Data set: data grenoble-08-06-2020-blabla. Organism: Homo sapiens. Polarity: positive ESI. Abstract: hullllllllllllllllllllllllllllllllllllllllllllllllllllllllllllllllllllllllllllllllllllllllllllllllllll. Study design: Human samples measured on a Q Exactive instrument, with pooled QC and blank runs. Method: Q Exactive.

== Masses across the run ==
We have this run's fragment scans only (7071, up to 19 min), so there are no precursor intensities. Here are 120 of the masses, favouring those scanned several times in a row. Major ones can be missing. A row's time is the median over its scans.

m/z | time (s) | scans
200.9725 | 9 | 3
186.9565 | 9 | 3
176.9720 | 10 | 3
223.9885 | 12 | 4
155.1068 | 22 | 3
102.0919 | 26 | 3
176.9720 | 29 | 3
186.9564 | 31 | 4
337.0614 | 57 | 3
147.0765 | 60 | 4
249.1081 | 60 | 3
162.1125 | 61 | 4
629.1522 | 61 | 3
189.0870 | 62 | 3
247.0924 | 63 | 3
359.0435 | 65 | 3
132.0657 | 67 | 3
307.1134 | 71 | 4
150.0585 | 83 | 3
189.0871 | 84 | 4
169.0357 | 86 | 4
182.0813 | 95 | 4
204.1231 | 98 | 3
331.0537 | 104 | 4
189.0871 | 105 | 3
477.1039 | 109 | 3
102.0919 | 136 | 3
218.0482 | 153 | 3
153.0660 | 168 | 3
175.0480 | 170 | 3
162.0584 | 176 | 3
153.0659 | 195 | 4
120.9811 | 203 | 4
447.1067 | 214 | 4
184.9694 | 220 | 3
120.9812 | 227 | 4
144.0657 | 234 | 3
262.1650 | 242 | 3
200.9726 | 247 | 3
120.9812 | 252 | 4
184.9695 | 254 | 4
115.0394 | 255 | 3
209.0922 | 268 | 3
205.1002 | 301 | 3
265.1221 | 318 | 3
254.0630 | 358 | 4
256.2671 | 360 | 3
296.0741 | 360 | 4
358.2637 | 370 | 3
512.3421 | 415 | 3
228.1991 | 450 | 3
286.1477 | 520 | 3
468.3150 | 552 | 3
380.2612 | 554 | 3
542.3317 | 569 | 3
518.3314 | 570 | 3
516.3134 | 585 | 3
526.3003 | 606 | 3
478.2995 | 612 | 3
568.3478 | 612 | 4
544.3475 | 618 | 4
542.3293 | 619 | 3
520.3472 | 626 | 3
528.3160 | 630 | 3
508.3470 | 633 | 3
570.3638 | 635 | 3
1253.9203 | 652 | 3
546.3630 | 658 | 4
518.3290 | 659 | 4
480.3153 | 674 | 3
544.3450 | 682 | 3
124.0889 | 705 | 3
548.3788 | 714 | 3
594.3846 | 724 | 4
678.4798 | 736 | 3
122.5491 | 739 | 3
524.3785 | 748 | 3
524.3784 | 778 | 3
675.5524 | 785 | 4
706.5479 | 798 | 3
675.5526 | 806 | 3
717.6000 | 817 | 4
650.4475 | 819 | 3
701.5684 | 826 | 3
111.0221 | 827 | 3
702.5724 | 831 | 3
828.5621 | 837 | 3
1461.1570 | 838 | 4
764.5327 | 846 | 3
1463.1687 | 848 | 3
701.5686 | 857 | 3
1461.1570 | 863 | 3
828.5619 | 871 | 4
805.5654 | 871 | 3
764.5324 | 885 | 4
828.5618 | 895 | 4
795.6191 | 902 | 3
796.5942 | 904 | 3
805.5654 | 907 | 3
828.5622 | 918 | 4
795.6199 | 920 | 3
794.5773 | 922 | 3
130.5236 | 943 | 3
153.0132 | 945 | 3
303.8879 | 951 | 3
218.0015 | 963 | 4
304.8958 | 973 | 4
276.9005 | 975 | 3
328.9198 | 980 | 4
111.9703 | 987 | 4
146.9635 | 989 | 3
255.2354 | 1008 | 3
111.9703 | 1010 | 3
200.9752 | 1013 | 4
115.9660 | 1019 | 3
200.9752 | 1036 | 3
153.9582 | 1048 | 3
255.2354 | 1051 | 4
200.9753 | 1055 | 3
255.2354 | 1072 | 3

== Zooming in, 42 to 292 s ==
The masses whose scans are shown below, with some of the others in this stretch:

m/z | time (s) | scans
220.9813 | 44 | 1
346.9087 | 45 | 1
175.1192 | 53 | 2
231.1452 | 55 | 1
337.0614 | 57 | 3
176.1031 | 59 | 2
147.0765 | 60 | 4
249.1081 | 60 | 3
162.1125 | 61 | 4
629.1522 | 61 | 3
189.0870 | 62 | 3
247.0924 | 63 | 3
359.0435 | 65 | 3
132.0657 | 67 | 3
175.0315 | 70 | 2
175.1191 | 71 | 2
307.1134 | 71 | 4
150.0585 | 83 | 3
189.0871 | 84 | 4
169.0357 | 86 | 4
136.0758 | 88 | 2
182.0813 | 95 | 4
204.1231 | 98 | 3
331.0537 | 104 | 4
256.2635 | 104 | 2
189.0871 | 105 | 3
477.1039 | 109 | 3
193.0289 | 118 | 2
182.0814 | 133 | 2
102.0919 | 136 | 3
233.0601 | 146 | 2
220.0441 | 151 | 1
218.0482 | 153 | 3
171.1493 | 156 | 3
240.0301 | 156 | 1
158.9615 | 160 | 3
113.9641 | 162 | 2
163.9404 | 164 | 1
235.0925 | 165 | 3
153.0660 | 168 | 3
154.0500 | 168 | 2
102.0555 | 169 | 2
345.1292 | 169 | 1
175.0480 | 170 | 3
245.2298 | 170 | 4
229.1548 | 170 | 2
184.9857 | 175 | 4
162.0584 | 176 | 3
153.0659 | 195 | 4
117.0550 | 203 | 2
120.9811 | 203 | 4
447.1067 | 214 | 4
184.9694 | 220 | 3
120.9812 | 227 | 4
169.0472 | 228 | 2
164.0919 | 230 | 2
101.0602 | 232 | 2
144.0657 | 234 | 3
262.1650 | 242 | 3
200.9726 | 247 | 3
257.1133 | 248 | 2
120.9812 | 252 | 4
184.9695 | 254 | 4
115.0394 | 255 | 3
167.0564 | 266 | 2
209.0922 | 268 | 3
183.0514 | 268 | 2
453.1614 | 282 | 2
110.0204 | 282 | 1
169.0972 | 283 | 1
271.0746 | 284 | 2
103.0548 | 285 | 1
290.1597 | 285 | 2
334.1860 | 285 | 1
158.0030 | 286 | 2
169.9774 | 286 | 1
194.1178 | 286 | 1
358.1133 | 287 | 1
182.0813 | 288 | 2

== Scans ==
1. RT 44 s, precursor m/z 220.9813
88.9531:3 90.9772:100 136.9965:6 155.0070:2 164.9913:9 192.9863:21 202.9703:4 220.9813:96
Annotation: Reads as inorganic or metal-containing ion.

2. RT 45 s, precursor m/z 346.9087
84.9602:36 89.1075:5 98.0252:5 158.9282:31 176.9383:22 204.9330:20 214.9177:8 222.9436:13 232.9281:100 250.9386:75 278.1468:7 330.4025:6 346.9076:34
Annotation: Reads as inorganic or metal-containing ion.

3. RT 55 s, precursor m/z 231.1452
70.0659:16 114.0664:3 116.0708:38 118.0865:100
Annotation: Likely formula C9H19N4O3 ([M]+, ion C9H19N4O3+). Likely class: Carboxylic acids and derivatives.
Annotated peaks:
- m/z 70.0659 C4H8N+
- m/z 116.0708 C5H10NO2+
- m/z 118.0865 C5H12NO2+
Ranked candidates for C9H19N4O3 [M]+:
- C[N+](C)(C)CC(=O)OCCOCCN=[N+]=[N-] (in silico) (16%)
- other (84%)

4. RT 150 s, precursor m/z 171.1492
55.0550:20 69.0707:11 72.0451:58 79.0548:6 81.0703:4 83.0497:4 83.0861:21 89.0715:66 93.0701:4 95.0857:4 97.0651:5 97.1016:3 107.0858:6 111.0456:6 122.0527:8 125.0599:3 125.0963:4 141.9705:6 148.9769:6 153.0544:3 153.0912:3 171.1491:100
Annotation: [M+H]+ of C9H18N2O; best candidate, uncertain: 3-Cyclohexyl-1,1-dimethylurea, CN(C)C(=O)NC1CCCCC1.
Annotated peaks:
- m/z 55.0550 C4H7+
- m/z 69.0707 C5H9+
- m/z 72.0451 C3H6NO+
- m/z 79.0548 C6H7+
- m/z 81.0703 C6H9+
- m/z 83.0497 C5H7O+
- m/z 83.0861 C6H11+
- m/z 89.0715 C3H9N2O+
- m/z 93.0701 C7H9+
- m/z 95.0857 C7H11+
- m/z 97.0651 C6H9O+
- m/z 97.1016 C7H13+
- m/z 107.0858 C8H11+
- m/z 125.0963 C8H13O+
- m/z 171.1491 C9H19N2O+ (precursor)
Ranked candidates for C9H18N2O [M+H]+:
- 3-Cyclohexyl-1,1-dimethylurea, CN(C)C(=O)NC1CCCCC1 (60%)
- other (40%)

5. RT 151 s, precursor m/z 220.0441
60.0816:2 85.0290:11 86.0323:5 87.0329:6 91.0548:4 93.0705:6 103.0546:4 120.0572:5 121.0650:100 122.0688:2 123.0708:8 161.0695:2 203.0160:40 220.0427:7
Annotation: The ion is C6H7N5NaO3+. This ion alone may not settle the call. Some main peaks are unassigned, so the spectrum may be mixed.

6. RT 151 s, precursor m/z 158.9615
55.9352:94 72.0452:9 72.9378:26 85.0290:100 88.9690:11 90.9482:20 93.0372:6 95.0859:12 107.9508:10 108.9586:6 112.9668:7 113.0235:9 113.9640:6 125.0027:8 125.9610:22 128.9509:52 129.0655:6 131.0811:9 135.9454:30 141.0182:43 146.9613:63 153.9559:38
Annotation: Reads as salt cluster ion.

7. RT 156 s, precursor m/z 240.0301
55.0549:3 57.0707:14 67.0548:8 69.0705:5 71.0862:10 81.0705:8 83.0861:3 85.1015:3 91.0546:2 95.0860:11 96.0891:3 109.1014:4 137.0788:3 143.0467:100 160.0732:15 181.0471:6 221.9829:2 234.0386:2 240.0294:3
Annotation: Neutral losses: SO3 to 160.0732.

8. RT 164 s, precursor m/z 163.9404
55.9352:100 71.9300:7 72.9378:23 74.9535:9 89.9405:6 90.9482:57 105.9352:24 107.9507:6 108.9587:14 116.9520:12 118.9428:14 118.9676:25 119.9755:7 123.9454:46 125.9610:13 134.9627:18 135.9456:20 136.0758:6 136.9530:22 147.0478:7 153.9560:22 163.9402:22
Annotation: Reads as inorganic or metal-containing ion.

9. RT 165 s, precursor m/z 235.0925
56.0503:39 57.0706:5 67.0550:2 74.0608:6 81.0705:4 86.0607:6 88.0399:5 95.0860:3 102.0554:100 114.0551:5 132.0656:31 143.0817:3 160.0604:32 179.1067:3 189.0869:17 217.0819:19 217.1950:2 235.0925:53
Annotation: Likely Ethylenediaminetriacetic acid, O=C(O)CNCCN(CC(=O)O)CC(=O)O (C8H14N2O6, [M+H]+).
Annotated peaks:
- m/z 56.0503 C3H6N+
- m/z 57.0706 C4H9+
- m/z 74.0608 C3H8NO+
- m/z 81.0705 C6H9+
- m/z 86.0607 C4H8NO+
- m/z 88.0399 C3H6NO2+
- m/z 102.0554 C4H8NO2+ (*CCNCC(=O)O)
- m/z 114.0551 C5H8NO2+
- m/z 132.0656 C5H10NO3+
- m/z 160.0604 C6H10NO4+ (*CCN(CC(=O)O)CC(=O)O)
- m/z 189.0869 C7H13N2O4+
- m/z 217.0819 C8H13N2O5+
- m/z 235.0925 C8H15N2O6+ (precursor)
Ranked candidates for C8H14N2O6 [M+H]+:
- Ethylenediaminetriacetic acid, O=C(O)CNCCN(CC(=O)O)CC(=O)O (70%)
- other (30%)

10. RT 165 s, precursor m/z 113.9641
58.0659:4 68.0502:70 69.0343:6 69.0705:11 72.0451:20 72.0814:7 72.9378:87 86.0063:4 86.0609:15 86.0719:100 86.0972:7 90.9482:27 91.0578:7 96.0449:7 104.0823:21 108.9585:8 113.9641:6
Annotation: Likely iron adduct ion: FeC2H4NO+.

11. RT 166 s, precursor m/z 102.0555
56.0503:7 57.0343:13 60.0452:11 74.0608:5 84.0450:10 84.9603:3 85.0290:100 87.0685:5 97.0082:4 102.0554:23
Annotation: Likely formula C4H7NO2 ([M+H]+, ion C4H8NO2+).
Annotated peaks:
- m/z 56.0503 C3H6N+
- m/z 57.0343 C3H5O+
- m/z 60.0452 C2H6NO+
- m/z 74.0608 C3H8NO+
- m/z 84.0450 C4H6NO+
- m/z 85.0290 C4H5O2+
- m/z 102.0554 C4H8NO2+ (precursor)
Ranked candidates for C4H7NO2 [M+H]+:
- Acetoacetamide, CC(=O)CC(N)=O (26%)
- other (74%)

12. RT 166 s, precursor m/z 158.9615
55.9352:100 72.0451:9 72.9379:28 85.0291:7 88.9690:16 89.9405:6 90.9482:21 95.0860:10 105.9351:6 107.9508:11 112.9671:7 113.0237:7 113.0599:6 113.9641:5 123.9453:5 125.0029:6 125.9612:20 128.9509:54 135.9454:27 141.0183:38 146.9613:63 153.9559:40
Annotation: Reads as salt cluster ion.

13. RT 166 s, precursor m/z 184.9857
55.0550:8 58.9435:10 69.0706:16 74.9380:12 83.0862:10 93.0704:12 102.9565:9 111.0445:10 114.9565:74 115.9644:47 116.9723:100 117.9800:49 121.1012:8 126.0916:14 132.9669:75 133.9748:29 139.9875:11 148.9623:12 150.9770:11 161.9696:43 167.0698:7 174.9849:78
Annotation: Reads as inorganic or metal-containing ion.

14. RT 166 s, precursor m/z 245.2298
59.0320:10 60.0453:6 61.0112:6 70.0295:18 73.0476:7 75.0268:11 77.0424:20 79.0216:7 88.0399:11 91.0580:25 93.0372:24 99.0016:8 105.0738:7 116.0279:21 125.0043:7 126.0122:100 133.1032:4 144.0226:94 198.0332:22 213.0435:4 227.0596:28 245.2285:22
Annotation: Not annotated.

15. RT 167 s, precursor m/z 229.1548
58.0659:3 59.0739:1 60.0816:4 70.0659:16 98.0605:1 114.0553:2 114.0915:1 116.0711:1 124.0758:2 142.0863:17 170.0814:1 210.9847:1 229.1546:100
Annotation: Likely Tmap, CC(C(=O)N1CCCC1C(=O)[O-])[N+](C)(C)C (C11H21N2O3, [M]+).
Annotated peaks:
- m/z 58.0659 C3H8N+
- m/z 60.0816 C3H10N+ protonated trimethylamine
- m/z 70.0659 C4H8N+ pyrrolinium (proline/pyrrolidine immonium)
- m/z 114.0553 C5H8NO2+
- m/z 124.0758 C7H10NO+
- m/z 142.0863 C7H12NO2+
- m/z 170.0814 C8H12NO3+
- m/z 229.1546 C11H21N2O3+ (precursor)
Ranked candidates for C11H20N2O3 [M]+:
- Tmap, CC(C(=O)N1CCCC1C(=O)[O-])[N+](C)(C)C (70%)
- other (30%)

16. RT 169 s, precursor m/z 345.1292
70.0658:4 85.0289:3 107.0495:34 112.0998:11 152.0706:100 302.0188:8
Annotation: Tentatively Acetaminophen glucuronide, CC(=O)Nc1ccc(OC2OC(C(=O)O)C(O)C(O)C2O)cc1 or a related isomer (C14H17NO8, [M+NH4]+).
Annotated peaks:
- m/z 107.0495 C7H7O+
- m/z 152.0706 C8H10NO2+

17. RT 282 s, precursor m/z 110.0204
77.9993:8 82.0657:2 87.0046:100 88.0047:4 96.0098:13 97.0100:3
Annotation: Reads as inorganic or metal-containing ion. This scan alone may not settle the call.

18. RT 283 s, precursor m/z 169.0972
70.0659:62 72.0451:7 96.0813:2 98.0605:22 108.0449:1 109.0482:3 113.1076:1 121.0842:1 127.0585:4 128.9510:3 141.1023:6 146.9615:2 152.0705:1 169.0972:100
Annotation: Likely Cyclo(-Ala-Pro), CC1N=C(O)C2CCCN2C1=O (C8H12N2O2, [M+H]+). Likely class: Carboxylic acids and derivatives.
Annotated peaks:
- m/z 70.0659 C4H8N+ pyrrolinium (proline/pyrrolidine immonium)
- m/z 72.0451 C3H6NO+
- m/z 96.0813 C6H10N+
- m/z 98.0605 C5H8NO+
- m/z 141.1023 C7H13N2O+
- m/z 169.0972 C8H13N2O2+ (precursor)
Ranked candidates for C8H12N2O2 [M+H]+:
- Cyclo(-Ala-Pro), CC1N=C(O)C2CCCN2C1=O (71%)
- other (29%)

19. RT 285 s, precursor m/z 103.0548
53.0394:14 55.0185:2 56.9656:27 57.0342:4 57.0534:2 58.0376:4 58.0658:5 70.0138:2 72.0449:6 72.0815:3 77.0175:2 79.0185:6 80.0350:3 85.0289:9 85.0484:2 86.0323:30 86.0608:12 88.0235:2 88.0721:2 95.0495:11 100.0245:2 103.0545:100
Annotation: No confident match or formula.

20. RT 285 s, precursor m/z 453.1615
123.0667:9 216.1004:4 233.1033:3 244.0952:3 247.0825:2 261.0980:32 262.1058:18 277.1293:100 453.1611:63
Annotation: Likely formula C19H24N4O9 ([M+H]+, ion C19H25N4O9+). This scan alone may not settle the call.
Annotated peaks:
- m/z 123.0667 C5H7N4+
- m/z 261.0980 C11H17O7+
- m/z 277.1293 C12H21O7+
- m/z 453.1611 C19H25N4O9+ (precursor)

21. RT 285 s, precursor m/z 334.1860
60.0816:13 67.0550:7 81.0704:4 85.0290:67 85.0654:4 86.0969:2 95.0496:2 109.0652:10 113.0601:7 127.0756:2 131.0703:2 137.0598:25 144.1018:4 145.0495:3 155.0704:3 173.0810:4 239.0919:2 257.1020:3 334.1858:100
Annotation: A weak lead: CAR 8:1;O3, C15H27NO7, [M+H]+.
Annotated peaks:
- m/z 60.0816 C3H10N+
- m/z 67.0550 C5H7+
- m/z 81.0704 C6H9+
- m/z 85.0290 C4H5O2+
- m/z 85.0654 C5H9O+
- m/z 109.0652 C7H9O+
- m/z 113.0601 C6H9O2+
- m/z 137.0598 C8H9O2+
- m/z 144.1018 C7H14NO2+
- m/z 145.0495 C6H9O4+
- m/z 155.0704 C8H11O3+
- m/z 173.0810 C8H13O4+
- m/z 257.1020 C12H17O6+
- m/z 334.1858 C15H28NO7+ (precursor)

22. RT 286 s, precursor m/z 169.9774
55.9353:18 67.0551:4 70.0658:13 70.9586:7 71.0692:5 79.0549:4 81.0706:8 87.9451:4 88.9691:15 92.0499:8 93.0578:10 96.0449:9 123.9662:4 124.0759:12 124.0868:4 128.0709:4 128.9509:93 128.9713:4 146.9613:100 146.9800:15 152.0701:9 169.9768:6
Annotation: Reads as inorganic or metal-containing ion.

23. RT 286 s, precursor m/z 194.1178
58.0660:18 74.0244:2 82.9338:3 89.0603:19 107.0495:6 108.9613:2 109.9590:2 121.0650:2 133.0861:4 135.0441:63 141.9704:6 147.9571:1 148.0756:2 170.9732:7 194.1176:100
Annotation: [M]+ of C11H16NO2; best candidate, uncertain: (4-carboxyphenyl)methyl-trimethylazanium, C[N+](C)(C)Cc1ccc(C(=O)O)cc1.
Annotated peaks:
- m/z 58.0660 C3H8N+
- m/z 107.0495 C7H7O+
- m/z 135.0441 C8H7O2+
- m/z 194.1176 C11H16NO2+ (precursor)
Ranked candidates for C11H16NO2 [M]+:
- (4-carboxyphenyl)methyl-trimethylazanium, C[N+](C)(C)Cc1ccc(C(=O)O)cc1 (53%)
- (3-carboxyphenyl)methyl-trimethylazanium, C[N+](C)(C)Cc1cccc(C(=O)O)c1 (6%)
- other (41%)

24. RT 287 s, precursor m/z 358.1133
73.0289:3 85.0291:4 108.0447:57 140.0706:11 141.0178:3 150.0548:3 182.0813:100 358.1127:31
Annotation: Tentatively COc1cc(NC(C)=O)ccc1OC1OC(C(=O)O)C(O)C(O)C1O or a related isomer (C15H19NO9, [M+H]+).
Annotated peaks:
- m/z 85.0291 C4H5O2+
- m/z 108.0447 C6H6NO+
- m/z 140.0706 C7H10NO2+
- m/z 182.0813 C9H12NO3+
- m/z 358.1127 C15H20NO9+ (precursor)

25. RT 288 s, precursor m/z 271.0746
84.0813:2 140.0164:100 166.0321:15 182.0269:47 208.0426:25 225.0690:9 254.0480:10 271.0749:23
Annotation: Likely 3-(Cystein-S-yl)paracetamol, CC(=O)Nc1ccc(O)c(SCC(N)C(=O)O)c1 (C11H14N2O4S, [M+H]+).
Annotated peaks:
- m/z 140.0164 C6H6NOS+
- m/z 166.0321 C8H8NOS+
- m/z 182.0269 C8H8NO2S+ (*Sc1cc(NC(C)=O)ccc1O)
- m/z 208.0426 C10H10NO2S+
- m/z 271.0749 C11H15N2O4S+ (precursor)
Ranked candidates for C11H14N2O4S [M+H]+:
- 3-(Cystein-S-yl)paracetamol, CC(=O)Nc1ccc(O)c(SCC(N)C(=O)O)c1 (75%)
- CC(=O)Nc1ccc(O)cc1SCC(N)C(=O)O (4%)
- other (21%)

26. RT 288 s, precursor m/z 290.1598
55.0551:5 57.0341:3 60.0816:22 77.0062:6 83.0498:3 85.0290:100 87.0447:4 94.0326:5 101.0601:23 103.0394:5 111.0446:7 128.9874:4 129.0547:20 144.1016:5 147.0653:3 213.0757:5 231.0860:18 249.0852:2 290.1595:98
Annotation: A weak lead: CAR 6:1;O2, C13H23NO6, [M+H]+.
Annotated peaks:
- m/z 55.0551 C4H7+
- m/z 60.0816 C3H10N+
- m/z 85.0290 C4H5O2+
- m/z 87.0447 C4H7O2+
- m/z 101.0601 C5H9O2+
- m/z 103.0394 C4H7O3+
- m/z 111.0446 C6H7O2+
- m/z 129.0547 C6H9O3+
- m/z 144.1016 C7H14NO2+
- m/z 213.0757 C10H13O5+
- m/z 290.1595 C13H24NO6+ (precursor)

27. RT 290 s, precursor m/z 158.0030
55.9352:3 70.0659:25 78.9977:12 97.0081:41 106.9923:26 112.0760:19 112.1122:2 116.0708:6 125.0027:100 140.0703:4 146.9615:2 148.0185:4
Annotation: Unassigned.

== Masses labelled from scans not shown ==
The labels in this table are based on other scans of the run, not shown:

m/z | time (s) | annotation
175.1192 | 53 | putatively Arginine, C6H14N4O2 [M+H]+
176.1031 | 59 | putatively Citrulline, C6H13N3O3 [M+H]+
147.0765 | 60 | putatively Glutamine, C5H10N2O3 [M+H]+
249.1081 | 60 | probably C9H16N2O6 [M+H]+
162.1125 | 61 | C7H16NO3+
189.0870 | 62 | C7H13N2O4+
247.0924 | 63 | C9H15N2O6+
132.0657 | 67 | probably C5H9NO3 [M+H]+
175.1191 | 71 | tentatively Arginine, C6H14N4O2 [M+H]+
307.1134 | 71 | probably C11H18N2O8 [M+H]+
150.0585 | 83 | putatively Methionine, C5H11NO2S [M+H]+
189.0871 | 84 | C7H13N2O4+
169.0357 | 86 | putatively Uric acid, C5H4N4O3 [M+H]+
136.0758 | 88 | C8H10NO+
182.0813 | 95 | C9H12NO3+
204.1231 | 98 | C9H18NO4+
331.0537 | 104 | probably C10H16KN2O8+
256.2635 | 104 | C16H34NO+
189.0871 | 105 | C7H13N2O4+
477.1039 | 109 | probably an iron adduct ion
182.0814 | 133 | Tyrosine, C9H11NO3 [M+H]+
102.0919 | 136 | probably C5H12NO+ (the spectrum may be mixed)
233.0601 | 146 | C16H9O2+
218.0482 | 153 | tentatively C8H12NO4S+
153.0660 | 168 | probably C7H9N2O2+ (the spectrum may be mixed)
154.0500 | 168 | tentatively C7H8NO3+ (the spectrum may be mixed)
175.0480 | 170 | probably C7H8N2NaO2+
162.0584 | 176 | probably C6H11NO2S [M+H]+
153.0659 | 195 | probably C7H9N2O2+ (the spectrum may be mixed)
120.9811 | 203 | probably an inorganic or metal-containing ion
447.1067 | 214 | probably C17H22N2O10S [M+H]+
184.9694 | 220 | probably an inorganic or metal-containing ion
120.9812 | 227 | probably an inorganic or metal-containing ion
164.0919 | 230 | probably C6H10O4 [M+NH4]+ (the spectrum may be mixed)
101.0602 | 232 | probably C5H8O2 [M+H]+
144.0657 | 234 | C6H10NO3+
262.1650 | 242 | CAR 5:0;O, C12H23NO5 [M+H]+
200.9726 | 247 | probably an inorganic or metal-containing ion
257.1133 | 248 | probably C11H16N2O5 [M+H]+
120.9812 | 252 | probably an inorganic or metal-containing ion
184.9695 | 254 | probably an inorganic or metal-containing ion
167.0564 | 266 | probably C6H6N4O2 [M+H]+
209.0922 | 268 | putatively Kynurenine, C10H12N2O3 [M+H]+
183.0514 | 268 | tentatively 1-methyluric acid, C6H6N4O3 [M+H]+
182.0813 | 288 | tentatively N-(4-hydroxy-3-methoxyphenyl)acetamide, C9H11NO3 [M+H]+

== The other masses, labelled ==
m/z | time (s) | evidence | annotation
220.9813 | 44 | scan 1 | probably an inorganic or metal-containing ion
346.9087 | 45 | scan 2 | probably an inorganic or metal-containing ion
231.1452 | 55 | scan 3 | probably C9H19N4O3 [M]+
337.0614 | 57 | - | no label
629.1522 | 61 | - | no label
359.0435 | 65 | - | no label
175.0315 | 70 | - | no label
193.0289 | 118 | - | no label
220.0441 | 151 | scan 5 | probably C6H7N5NaO3+ (the spectrum may be mixed)
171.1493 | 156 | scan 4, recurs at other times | tentatively 3-Cyclohexyl-1,1-dimethylurea, C9H18N2O [M+H]+ (perhaps background, or a peak's tail)
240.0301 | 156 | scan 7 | no label
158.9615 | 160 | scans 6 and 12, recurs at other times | probably a salt cluster ion (perhaps background, or a peak's tail)
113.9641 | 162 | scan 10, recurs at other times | probably an iron adduct ion (perhaps background, or a peak's tail)
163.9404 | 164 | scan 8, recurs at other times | probably an inorganic or metal-containing ion (perhaps background, or a peak's tail)
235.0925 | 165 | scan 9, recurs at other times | likely Ethylenediaminetriacetic acid, C8H14N2O6 [M+H]+ (perhaps background, or a peak's tail)
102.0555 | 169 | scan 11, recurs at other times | probably C4H7NO2 [M+H]+ (perhaps background, or a peak's tail)
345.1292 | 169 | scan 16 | tentatively Acetaminophen glucuronide or an isomer, C14H17NO8 [M+NH4]+
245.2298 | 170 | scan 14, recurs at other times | no label (perhaps background, or a peak's tail)
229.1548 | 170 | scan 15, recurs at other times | likely Tmap, C11H21N2O3 [M]+ (perhaps background, or a peak's tail)
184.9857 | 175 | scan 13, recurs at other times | probably an inorganic or metal-containing ion (perhaps background, or a peak's tail)
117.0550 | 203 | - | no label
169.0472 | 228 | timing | probably [M+Na]+ of the molecule that gives 164.0919 (C6H10O4)
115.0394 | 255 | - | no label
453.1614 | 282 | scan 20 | probably C19H24N4O9 [M+H]+
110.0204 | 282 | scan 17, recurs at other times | probably an inorganic or metal-containing ion (perhaps background, or a peak's tail)
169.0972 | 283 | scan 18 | likely Cyclo(-Ala-Pro), C8H12N2O2 [M+H]+
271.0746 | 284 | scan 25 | likely 3-(Cystein-S-yl)paracetamol, C11H14N2O4S [M+H]+
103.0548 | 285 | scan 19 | no label
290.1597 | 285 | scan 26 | tentatively CAR 6:1;O2, C13H23NO6 [M+H]+
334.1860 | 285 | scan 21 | tentatively CAR 8:1;O3, C15H27NO7 [M+H]+
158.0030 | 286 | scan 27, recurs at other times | no label (perhaps background, or a peak's tail)
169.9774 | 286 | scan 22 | probably an inorganic or metal-containing ion
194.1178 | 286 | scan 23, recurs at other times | tentatively (4-carboxyphenyl)methyl-trimethylazanium, C11H16NO2 [M]+, usually a lab contaminant (perhaps background, or a peak's tail)
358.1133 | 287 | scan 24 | tentatively COc1cc(NC(C)=O)ccc1OC1OC(C(=O)O)C(O)C(O)C1O or an isomer, C15H19NO9 [M+H]+

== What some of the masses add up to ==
- At 230 s, 2 masses probably come from one molecule, C6H10O4: 164.0919 [M+NH4]+ and 169.0472 [M+Na]+.